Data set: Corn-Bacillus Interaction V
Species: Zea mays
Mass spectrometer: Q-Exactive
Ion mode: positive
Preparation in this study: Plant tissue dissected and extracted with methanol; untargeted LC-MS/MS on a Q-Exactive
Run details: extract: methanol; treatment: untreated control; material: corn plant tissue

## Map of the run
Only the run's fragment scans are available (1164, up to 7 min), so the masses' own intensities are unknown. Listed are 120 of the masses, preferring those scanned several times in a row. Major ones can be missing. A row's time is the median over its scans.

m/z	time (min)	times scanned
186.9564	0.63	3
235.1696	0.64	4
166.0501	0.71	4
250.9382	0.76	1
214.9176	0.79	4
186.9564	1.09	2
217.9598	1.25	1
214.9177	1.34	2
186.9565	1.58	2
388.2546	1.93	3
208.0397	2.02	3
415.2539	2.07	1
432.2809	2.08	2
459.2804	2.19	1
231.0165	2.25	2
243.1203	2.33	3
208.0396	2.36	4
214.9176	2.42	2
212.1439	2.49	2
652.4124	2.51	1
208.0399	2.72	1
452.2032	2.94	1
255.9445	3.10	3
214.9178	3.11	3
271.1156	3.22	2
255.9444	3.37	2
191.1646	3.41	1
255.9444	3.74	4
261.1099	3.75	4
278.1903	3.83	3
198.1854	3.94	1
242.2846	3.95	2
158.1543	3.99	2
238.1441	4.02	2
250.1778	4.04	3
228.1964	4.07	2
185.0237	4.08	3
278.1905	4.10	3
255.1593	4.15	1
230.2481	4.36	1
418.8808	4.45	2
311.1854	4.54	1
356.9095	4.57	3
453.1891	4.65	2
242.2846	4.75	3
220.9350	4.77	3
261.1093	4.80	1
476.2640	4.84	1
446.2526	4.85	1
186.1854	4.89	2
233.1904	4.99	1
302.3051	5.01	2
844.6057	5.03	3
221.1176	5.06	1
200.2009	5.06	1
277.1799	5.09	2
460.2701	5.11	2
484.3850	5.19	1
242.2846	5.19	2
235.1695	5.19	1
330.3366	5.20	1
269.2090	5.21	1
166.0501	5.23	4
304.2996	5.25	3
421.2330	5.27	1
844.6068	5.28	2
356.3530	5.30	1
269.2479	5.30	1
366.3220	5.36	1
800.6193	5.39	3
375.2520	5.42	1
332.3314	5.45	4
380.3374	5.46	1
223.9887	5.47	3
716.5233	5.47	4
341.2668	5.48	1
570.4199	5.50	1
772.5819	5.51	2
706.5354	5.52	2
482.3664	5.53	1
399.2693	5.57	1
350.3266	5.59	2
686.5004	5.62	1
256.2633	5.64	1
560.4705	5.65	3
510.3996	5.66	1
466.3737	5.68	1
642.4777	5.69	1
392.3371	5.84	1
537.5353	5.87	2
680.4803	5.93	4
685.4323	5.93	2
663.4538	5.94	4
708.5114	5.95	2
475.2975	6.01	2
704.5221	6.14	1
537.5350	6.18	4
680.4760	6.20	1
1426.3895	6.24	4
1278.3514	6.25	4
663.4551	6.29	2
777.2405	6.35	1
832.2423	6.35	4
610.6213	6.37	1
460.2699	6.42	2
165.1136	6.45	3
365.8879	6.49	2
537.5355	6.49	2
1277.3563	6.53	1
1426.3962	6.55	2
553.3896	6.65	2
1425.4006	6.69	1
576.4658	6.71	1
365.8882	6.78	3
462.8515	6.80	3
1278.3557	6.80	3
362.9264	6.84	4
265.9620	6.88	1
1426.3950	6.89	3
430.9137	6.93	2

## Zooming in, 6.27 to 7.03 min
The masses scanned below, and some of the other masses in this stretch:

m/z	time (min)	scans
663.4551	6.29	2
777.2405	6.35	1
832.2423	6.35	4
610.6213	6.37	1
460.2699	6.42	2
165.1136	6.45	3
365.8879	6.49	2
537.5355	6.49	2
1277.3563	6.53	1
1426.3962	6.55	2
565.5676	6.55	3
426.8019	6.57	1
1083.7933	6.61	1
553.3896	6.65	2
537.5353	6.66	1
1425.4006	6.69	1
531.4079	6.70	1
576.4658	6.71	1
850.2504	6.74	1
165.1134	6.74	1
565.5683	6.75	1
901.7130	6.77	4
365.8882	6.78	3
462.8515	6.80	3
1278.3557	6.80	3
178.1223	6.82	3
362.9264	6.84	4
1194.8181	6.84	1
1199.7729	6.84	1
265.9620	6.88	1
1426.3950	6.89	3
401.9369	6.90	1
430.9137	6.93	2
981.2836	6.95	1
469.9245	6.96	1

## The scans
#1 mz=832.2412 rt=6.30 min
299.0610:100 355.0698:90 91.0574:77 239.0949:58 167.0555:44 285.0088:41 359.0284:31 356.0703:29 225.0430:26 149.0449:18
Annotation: Reads as siloxane background ion.

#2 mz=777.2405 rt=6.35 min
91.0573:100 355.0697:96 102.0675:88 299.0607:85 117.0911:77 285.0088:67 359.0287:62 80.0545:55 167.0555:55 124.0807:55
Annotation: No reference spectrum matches. Formula: undetermined.

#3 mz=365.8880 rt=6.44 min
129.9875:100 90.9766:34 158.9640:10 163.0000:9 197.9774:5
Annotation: Reads as inorganic or metal-containing ion.

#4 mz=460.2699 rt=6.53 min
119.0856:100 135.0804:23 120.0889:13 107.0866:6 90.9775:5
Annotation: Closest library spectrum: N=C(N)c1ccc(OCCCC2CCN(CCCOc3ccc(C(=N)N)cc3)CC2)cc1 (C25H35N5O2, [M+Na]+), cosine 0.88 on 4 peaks; too weak to name it. Formula: undetermined.

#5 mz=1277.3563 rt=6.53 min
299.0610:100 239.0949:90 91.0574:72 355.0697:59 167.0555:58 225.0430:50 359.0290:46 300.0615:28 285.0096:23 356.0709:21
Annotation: Reads as siloxane background ion.

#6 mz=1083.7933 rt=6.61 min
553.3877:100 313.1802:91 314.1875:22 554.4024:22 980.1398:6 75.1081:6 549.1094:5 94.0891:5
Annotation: Ion formula probably C60H116NaO10S2+. This ion alone may not settle the call. Some main peaks are unassigned, so the spectrum may be mixed.

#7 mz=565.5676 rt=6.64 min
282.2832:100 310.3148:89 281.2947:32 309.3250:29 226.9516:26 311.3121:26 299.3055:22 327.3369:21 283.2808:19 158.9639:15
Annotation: Composition C36H73N2O2+; not identified further. This scan alone may not settle the call. Some main peaks are unassigned, so the spectrum may be mixed.

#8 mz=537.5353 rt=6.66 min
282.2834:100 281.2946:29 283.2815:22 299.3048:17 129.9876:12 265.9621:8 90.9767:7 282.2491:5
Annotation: Ion formula probably C34H69N2O2+. The call may need more than this one scan. Some main peaks are unassigned, so the spectrum may be mixed.

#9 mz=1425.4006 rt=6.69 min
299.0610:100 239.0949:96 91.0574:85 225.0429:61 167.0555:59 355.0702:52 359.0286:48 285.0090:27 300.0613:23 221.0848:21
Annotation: Reads as siloxane background ion.

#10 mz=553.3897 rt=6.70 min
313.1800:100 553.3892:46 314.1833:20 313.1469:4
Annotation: Ion formula probably C30H58NaO5S+.
Structure candidates for C30H58O5S [M+Na]+, most likely first:
Didodecyl 3,3'-sulphinylbispropionate, CCCCCCCCCCCCOC(=O)CC[S+]([O-])CCC(=O)OCCCCCCCCCCCC: 37%
something else: 63%
Assigned peaks:
553.3892 C30H58NaO5S+ precursor
313.1800 C15H30NaO3S+

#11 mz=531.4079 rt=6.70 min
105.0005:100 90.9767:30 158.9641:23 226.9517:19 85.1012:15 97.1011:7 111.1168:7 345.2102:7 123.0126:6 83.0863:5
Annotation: C30H59O5S+; most likely C30H58O5S as [M+H]+. No structure assigned.
Structure candidates for C30H58O5S [M+H]+, most likely first:
Didodecyl 3,3'-sulphinylbispropionate, CCCCCCCCCCCCOC(=O)CC[S+]([O-])CCC(=O)OCCCCCCCCCCCC: 20%
CCCCCCCCCCCCOC(=O)CCSCC(O)C(=O)OCCCCCCCCCCCC: 7%
CCCCCCCCCCCCOC(=O)CCSCCC(=O)OCCCCCCCCCCCCO (in silico): 6%
CCCCCCCCCCCCOC(=O)CCSCCC(=O)OCCCCCCC(O)CCCCC: 5%
something else: 62%
Assigned peaks:
345.2102 C18H33O4S+
111.1168 C8H15+
105.0005 C3H5O2S+
97.1011 C7H13+
85.1012 C6H13+
83.0863 C6H11+

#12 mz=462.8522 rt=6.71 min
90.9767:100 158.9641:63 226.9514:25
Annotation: Likely salt cluster ion: C4H8O10Cl2Na6K+.

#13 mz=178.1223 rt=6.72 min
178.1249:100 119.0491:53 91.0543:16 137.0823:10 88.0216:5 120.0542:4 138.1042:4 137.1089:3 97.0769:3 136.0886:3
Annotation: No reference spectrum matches. Formula candidates: C11H16NO+ 0.54. Top candidate: [M+H]+ of C11H15NO. If C11H16NO+: fragment formulas: 119.0491 C8H7O+, 91.0543 C7H7+. Precursor loses C3H9N to 119.0491.

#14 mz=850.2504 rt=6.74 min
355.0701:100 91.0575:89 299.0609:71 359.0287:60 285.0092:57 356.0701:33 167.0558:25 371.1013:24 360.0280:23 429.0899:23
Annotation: Reads as siloxane background ion.

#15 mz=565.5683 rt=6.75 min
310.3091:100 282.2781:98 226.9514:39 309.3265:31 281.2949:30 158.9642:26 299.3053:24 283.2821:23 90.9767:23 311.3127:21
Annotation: [M+H]+ of C36H72N2O2; probably N-[2-(hexadecanoylamino)ethyl]octadecanamide, CCCCCCCCCCCCCCCCCC(=O)NCCNC(=O)CCCCCCCCCCCCCCC or a near isomer.
Assigned peaks:
310.3091 C20H40NO+
309.3265 C20H41N2+
299.3053 C18H39N2O+
282.2781 C18H36NO+
281.2949 C18H37N2+

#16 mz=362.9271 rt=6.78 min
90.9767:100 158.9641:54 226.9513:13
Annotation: Reads as salt cluster ion.

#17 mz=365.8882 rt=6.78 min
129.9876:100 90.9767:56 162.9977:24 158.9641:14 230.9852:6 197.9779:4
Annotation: Reads as inorganic or metal-containing ion.

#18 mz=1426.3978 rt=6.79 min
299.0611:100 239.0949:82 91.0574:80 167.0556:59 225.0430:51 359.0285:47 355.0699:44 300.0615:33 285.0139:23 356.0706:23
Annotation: Reads as siloxane background ion.

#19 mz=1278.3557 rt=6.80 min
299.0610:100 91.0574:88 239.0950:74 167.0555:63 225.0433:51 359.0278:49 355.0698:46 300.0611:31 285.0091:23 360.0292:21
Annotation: Reads as siloxane background ion.

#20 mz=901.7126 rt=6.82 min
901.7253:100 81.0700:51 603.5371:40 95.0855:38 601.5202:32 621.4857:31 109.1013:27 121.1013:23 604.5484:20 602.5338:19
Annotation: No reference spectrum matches. Formula: undetermined.

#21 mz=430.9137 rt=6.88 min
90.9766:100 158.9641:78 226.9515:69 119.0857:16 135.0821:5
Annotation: Reads as salt cluster ion.

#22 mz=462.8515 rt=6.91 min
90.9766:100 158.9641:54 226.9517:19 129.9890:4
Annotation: Likely salt cluster ion: C4H8O10Cl2Na6K+.

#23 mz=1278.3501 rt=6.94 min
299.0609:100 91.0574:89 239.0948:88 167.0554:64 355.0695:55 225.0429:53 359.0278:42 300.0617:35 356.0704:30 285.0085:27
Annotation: Reads as siloxane background ion.

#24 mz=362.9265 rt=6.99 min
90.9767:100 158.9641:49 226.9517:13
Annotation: Reads as salt cluster ion.

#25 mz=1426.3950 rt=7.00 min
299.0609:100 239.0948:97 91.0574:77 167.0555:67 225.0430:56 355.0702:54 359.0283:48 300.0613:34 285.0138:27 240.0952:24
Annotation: Reads as siloxane background ion.

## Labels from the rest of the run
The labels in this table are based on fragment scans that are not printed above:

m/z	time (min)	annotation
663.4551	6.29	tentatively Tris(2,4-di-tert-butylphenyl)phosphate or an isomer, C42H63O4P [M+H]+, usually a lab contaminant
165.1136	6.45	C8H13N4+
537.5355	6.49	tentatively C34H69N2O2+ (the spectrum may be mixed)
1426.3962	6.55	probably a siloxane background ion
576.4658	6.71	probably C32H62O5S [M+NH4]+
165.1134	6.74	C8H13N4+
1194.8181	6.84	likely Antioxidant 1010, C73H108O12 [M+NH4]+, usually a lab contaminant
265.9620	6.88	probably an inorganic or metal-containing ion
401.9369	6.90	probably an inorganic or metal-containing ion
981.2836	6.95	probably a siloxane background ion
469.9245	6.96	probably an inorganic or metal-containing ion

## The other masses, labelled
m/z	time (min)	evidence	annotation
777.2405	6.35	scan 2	unknown
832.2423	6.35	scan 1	probably a siloxane background ion
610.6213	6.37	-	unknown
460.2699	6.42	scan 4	unknown
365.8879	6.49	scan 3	probably an inorganic or metal-containing ion
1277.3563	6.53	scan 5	probably a siloxane background ion
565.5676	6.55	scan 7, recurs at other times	probably C36H73N2O2+ (the spectrum may be mixed) (perhaps background, or a peak's tail)
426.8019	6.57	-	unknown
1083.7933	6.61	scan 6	tentatively C60H116NaO10S2+ (the spectrum may be mixed)
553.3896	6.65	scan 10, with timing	probably [M+Na]+ of the molecule that gives 531.4079 (C30H58O5S)
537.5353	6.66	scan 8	tentatively C34H69N2O2+ (the spectrum may be mixed)
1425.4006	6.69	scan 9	probably a siloxane background ion
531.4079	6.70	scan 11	probably C30H58O5S [M+H]+
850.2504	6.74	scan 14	probably a siloxane background ion
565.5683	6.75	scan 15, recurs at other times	likely N-[2-(hexadecanoylamino)ethyl]octadecanamide or an isomer, C36H72N2O2 [M+H]+, usually a lab contaminant (perhaps background, or a peak's tail)
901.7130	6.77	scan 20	unknown
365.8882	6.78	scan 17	probably an inorganic or metal-containing ion
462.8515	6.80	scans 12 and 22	probably a salt cluster ion
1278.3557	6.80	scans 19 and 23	probably a siloxane background ion
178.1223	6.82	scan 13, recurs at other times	unknown (perhaps background, or a peak's tail)
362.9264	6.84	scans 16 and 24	probably a salt cluster ion
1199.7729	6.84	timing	probably [M+Na]+ of the molecule that gives 1194.8181 (likely Antioxidant 1010), usually a lab contaminant
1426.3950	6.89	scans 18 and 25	probably a siloxane background ion
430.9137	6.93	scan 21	probably a salt cluster ion

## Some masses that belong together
- At 6.70 min, 2 masses probably come from one molecule, C30H58O5S: 531.4079 [M+H]+ and 553.3896 [M+Na]+.
- At 6.84 min, 2 masses probably come from one molecule, likely Antioxidant 1010 (C73H108O12), usually a lab contaminant: 1194.8181 [M+NH4]+ and 1199.7729 [M+Na]+.